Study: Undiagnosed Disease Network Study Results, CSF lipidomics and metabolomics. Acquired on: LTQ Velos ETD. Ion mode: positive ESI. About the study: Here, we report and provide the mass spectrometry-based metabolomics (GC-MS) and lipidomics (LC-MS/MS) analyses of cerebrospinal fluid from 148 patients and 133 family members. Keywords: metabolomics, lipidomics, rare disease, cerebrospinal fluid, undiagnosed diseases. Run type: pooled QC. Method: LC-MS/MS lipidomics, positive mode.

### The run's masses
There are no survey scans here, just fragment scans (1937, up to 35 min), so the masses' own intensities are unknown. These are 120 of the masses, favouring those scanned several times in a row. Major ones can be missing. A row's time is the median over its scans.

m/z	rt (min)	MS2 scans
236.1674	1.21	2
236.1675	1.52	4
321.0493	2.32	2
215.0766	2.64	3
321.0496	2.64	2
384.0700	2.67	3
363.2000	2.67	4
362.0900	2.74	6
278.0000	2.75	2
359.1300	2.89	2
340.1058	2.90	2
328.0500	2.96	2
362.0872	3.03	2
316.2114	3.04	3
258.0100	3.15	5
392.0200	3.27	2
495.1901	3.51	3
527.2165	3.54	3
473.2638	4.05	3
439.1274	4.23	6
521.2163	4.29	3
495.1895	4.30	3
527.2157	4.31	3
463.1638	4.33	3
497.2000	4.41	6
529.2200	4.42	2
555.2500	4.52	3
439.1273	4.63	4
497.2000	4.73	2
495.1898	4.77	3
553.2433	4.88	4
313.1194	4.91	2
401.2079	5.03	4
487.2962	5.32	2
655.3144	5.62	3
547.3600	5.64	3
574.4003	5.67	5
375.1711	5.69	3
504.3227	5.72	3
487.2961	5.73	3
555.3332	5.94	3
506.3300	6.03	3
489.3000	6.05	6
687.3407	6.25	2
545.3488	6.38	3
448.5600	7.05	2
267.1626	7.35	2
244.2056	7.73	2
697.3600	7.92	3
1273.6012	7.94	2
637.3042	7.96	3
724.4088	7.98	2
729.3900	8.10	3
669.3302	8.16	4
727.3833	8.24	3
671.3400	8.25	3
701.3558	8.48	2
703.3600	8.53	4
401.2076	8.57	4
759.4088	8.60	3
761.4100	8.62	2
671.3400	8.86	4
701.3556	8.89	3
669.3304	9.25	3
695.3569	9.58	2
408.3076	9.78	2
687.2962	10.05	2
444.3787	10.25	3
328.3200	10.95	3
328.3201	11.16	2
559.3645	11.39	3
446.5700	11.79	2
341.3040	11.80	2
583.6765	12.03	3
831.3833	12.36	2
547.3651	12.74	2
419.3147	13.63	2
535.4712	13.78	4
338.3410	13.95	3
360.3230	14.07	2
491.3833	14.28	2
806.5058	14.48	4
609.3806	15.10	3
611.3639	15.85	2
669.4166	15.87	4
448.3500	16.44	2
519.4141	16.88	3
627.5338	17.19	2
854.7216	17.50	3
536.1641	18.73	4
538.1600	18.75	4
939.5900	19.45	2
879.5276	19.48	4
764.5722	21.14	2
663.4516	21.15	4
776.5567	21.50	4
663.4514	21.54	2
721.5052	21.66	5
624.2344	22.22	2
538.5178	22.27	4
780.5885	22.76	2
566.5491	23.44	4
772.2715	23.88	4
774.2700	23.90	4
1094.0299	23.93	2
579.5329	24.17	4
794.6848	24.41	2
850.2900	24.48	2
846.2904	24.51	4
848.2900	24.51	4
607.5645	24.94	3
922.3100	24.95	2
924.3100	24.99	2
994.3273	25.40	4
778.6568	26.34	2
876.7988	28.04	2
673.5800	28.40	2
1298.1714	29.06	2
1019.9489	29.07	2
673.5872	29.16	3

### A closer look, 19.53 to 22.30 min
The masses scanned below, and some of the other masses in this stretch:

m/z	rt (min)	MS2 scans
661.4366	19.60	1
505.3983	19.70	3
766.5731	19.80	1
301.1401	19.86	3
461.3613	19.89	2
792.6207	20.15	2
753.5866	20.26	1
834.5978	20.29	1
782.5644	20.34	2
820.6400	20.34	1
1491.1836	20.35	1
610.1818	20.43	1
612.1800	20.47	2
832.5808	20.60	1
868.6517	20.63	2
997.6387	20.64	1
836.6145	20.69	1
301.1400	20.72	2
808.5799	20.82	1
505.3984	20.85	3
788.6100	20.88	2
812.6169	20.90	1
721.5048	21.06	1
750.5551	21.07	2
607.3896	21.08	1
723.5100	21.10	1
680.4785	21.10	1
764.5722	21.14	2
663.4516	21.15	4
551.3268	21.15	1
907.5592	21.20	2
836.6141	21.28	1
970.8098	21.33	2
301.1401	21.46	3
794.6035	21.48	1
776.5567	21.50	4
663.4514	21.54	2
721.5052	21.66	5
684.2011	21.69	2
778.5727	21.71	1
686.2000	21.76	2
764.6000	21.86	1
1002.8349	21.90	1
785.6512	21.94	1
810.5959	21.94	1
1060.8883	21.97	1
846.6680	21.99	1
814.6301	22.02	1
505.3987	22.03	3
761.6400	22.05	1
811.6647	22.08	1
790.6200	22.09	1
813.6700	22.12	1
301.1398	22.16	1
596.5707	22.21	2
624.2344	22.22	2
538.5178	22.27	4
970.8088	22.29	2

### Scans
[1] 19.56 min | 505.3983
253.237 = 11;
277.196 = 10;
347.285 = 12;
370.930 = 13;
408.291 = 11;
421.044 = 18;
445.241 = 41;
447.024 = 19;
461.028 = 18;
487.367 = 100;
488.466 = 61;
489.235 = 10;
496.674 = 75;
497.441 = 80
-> Tentative composition C30H53N2O4+. This scan alone may not settle the call. Much of the strong signal is not assigned to this ion.

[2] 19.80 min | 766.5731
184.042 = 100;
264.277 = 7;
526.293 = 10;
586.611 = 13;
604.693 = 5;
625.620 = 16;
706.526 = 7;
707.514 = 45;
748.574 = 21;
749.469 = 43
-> Tentative composition C44H81NO7P+. This scan alone may not settle the call.

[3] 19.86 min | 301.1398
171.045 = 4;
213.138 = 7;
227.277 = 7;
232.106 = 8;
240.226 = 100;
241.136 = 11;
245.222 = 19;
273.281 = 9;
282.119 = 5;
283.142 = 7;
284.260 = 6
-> Ion formula C16H22NaO4+; adduct and structure open. Another ion of the same compound would help confirm this.

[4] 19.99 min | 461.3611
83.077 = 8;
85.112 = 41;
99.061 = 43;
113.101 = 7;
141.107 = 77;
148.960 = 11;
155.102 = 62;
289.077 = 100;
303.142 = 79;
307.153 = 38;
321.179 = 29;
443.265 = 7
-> Tentative composition C29H49O4+. This scan alone may not settle the call. Much of the strong signal is not assigned to this ion.

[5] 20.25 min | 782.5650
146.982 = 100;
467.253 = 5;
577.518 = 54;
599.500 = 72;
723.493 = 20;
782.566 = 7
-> [M+Na]+ of PC 34:1, C42H82NO8P. Estimated probability 0.97.

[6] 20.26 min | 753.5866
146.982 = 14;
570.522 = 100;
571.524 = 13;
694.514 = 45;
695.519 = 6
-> [M+Na]+ of SM 36:1;O2, C41H83N2O6P. Estimated probability 0.96.

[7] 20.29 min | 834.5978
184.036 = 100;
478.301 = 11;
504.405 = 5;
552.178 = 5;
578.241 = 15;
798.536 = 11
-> Likely the lipid PC 40:6 (C48H84NO8P, [M+H]+). Estimated probability 0.71.

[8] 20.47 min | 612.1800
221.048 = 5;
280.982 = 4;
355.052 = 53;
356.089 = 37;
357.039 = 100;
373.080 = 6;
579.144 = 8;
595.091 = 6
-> Reads as siloxane background ion. This scan alone may not settle the call. Estimated probability 0.93.

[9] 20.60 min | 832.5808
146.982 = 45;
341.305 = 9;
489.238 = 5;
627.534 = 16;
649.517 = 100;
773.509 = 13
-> Tentatively the lipid PC 38:4 (C46H84NO8P, [M+Na]+). Estimated probability 0.50.

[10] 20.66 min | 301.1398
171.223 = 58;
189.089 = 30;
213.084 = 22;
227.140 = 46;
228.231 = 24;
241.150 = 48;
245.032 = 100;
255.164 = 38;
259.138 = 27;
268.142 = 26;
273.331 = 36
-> Ion formula C16H22NaO4+; adduct and structure open. Another ion of the same compound would help confirm this.

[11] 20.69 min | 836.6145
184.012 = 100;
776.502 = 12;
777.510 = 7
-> Tentative composition C48H87NO8P+. Estimated probability 0.84. Likely class: Glycerophospholipids. This scan alone may not settle the call.

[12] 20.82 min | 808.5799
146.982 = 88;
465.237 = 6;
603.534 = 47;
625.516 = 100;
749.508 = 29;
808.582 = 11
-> Tentative composition C44H84NNaO8P+. Estimated probability 0.64. Likely class: Glycerophospholipids.

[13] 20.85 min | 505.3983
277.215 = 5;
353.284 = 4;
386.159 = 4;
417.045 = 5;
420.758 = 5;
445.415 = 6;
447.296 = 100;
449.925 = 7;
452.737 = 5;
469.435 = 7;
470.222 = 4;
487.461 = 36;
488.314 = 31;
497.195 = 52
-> Tentative composition C30H53N2O4+. This scan alone may not settle the call. Much of the strong signal is not assigned to this ion.

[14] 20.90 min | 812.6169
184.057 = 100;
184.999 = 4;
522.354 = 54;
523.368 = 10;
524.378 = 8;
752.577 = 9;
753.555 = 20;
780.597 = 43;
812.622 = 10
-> Tentative composition C46H87NO8P+. This scan alone may not settle the call.

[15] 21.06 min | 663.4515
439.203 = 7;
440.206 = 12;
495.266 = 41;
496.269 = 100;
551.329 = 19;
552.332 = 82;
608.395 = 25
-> Likely Tris(2,4-di-tert-butylphenyl)phosphate, CC(C)(C)c1ccc(OP(=O)(Oc2ccc(C(C)(C)C)cc2C(C)(C)C)Oc2ccc(C(C)(C)C)cc2C(C)(C)C)c(C(C)(C)C)c1 (C42H63O4P, [M+H]+).

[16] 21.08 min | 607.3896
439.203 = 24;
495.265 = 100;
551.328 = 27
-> C38H56O4P+; most likely C38H55O4P as [M+H]+. No structure assigned. Estimated probability 0.88. Likely class: Organic phosphoric acids and derivatives.
Chance of each structure for C38H55O4P [M+H]+: CC(C)(C)c1ccc(OP(=O)(Oc2ccc(C(C)(C)C)cc2C(C)(C)C)Oc2ccc(C(C)(C)C)cc2C(C)(C)C)cc1 (in silico): 0.16; (2-tert-butylphenyl) bis(2,4-ditert-butylphenyl) phosphate, CC(C)(C)c1ccc(OP(=O)(Oc2ccccc2C(C)(C)C)Oc2ccc(C(C)(C)C)cc2C(C)(C)C)c(C(C)(C)C)c1: 0.04; not listed: 0.80

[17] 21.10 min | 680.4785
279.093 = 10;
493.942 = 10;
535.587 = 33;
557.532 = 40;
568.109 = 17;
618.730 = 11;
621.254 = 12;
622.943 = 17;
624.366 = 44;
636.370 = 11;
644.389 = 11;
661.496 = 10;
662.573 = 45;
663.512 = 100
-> Tentative composition C42H67NO4P+. Another ion of the same compound would help confirm this.

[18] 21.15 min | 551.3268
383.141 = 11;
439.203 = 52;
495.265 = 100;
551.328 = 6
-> C34H48O4P+; most likely C34H47O4P as [M+H]+. No structure assigned. Estimated probability 0.75.
Chance of each structure for C34H47O4P [M+H]+: bis(2,4-ditert-butylphenyl) phenyl phosphate, CC(C)(C)c1ccc(OP(=O)(Oc2ccccc2)Oc2ccc(C(C)(C)C)cc2C(C)(C)C)c(C(C)(C)C)c1: 0.28; CC(C)(C)c1ccc(OP(=O)(Oc2ccc(C(C)(C)C)cc2)Oc2ccc(C(C)(C)C)cc2C(C)(C)C)cc1 (in silico): 0.03; not listed: 0.69

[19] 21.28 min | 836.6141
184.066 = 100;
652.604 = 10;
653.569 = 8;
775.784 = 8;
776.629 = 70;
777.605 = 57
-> Tentative composition C48H87NO8P+. This scan alone may not settle the call.

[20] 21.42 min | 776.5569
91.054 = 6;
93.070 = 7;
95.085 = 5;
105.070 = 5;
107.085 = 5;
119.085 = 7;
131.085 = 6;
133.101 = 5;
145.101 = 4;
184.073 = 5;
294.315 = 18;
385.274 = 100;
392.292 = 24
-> Ion formula C45H79NO7P+; adduct and structure open. Estimated probability 1.00. Likely class: Glycerophospholipids.

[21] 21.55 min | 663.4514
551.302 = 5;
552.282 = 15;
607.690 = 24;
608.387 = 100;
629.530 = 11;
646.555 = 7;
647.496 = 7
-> Ion formula C42H64O4P+; adduct and structure open. This scan alone may not settle the call. Much of the strong signal is not assigned to this ion.

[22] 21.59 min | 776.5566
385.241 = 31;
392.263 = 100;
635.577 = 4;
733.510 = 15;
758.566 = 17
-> Ion formula C45H79NO7P+; adduct and structure open. This scan alone may not settle the call.

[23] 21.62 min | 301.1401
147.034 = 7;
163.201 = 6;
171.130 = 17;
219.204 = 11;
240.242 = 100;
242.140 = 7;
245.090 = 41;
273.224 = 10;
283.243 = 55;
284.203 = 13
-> Ion formula C16H22NaO4+; adduct and structure open. Another ion of the same compound would help confirm this.

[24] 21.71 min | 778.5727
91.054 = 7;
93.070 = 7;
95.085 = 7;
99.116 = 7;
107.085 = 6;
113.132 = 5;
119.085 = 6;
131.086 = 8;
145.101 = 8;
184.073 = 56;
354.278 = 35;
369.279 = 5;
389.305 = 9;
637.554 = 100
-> Ion formula C45H81NO7P+; adduct and structure open. Estimated probability 1.00. Likely class: Glycerophospholipids.

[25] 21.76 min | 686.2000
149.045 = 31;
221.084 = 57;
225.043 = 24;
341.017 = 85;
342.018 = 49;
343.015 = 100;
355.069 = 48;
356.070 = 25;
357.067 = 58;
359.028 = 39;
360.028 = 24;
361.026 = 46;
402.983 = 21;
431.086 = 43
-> Low-mass fragments fit 149.045 C5H9O5+.

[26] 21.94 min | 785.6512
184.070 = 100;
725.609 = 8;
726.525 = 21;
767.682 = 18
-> Ion formula C45H90N2O6P+; adduct and structure open.

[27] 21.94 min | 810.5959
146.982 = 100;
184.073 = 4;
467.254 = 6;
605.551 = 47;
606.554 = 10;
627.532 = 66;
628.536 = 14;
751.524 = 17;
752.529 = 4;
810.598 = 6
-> Ion formula C44H86NNaO8P+; adduct and structure open. Estimated probability 0.94. Likely class: Glycerophospholipids.

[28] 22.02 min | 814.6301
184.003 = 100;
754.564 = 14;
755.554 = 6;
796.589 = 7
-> Tentative composition C46H89NO8P+. This scan alone may not settle the call. Estimated probability 0.71.

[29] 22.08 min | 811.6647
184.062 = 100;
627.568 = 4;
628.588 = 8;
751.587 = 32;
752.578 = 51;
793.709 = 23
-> Tentative composition C47H92N2O6P+. This scan alone may not settle the call.

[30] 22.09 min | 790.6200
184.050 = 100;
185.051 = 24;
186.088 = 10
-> Tentative composition C47H84NO8+. This scan alone may not settle the call. Much of the strong signal is not assigned to this ion.

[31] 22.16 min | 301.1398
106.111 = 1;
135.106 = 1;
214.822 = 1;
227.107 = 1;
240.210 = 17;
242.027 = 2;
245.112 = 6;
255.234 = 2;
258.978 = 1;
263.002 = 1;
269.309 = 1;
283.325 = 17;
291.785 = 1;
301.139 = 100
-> Tentative composition C16H22NaO4+. This scan alone may not settle the call.

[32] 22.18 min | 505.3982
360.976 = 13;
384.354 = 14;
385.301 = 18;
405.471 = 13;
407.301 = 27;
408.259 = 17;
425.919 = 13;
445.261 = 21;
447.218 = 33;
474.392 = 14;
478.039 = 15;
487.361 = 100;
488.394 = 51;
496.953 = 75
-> Tentative composition C30H53N2O4+. This scan alone may not settle the call.

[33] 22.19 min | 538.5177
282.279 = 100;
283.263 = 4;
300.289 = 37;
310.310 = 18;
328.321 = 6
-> C34H68NO3+; most likely C34H67NO3 as [M+H]+. No structure assigned. Estimated probability 0.98. Likely class: Fatty Acyls.
Chance of each structure for C34H67NO3 [M+H]+: 2-(hexadecanoylamino)ethyl hexadecanoate, CCCCCCCCCCCCCCCC(=O)NCCOC(=O)CCCCCCCCCCCCCCC: 0.25; N-hexadecanoyl-N-(2-hydroxyethyl)hexadecanamide, CCCCCCCCCCCCCCCC(=O)N(CCO)C(=O)CCCCCCCCCCCCCCC: 0.06; not listed: 0.69

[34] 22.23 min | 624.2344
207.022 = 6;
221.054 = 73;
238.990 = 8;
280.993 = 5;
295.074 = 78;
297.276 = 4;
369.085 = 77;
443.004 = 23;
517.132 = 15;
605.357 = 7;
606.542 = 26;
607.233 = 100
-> Reads as siloxane background ion. This scan alone may not settle the call. Estimated probability 0.93.

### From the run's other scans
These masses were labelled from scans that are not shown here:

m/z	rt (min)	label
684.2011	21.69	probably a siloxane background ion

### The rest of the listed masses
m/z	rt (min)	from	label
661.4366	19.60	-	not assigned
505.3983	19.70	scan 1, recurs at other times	tentatively C30H53N2O4+ (the spectrum may be mixed) (perhaps background, or a peak's tail)
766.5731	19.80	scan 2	tentatively C44H81NO7P+
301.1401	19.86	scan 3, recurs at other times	probably C16H22NaO4+ (perhaps background, or a peak's tail)
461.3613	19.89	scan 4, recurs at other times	tentatively C29H49O4+ (the spectrum may be mixed) (perhaps background, or a peak's tail)
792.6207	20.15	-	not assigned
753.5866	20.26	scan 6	SM 36:1;O2, C41H83N2O6P [M+Na]+
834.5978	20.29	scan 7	likely PC 40:6, C48H84NO8P [M+H]+
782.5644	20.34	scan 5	PC 34:1, C42H82NO8P [M+Na]+
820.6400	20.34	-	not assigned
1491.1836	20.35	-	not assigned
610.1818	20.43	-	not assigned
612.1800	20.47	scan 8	probably a siloxane background ion
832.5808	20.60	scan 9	tentatively PC 38:4, C46H84NO8P [M+Na]+
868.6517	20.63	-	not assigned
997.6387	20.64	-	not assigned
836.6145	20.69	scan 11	tentatively C48H87NO8P+
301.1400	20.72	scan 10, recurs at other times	probably C16H22NaO4+ (perhaps background, or a peak's tail)
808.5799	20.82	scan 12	tentatively C44H84NNaO8P+
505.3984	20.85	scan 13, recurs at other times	tentatively C30H53N2O4+ (the spectrum may be mixed) (perhaps background, or a peak's tail)
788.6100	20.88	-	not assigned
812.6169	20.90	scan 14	tentatively C46H87NO8P+
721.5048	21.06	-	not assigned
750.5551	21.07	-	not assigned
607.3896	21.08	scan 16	probably C38H55O4P [M+H]+
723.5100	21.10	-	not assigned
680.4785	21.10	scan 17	tentatively C42H67NO4P+
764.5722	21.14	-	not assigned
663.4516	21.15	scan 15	likely Tris(2,4-di-tert-butylphenyl)phosphate, C42H63O4P [M+H]+, usually a lab contaminant
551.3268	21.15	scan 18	probably C34H47O4P [M+H]+
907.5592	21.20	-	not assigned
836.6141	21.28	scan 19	tentatively C48H87NO8P+
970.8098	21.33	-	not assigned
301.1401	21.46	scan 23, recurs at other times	probably C16H22NaO4+ (perhaps background, or a peak's tail)
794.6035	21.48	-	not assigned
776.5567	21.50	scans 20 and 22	C45H79NO7P+
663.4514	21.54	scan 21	probably C42H64O4P+ (the spectrum may be mixed)
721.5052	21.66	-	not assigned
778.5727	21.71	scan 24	C45H81NO7P+
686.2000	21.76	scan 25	not assigned
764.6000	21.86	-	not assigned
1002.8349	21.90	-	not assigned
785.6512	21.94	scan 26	probably C45H90N2O6P+
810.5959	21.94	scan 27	C44H86NNaO8P+
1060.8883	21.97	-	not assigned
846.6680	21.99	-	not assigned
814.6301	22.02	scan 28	tentatively C46H89NO8P+
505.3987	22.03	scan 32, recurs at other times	tentatively C30H53N2O4+ (perhaps background, or a peak's tail)
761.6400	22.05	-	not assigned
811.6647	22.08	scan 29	tentatively C47H92N2O6P+
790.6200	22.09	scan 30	tentatively C47H84NO8+ (the spectrum may be mixed)
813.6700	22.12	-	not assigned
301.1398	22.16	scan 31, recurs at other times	tentatively C16H22NaO4+ (perhaps background, or a peak's tail)
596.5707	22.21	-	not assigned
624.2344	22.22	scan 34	probably a siloxane background ion
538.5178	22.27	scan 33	probably C34H67NO3 [M+H]+
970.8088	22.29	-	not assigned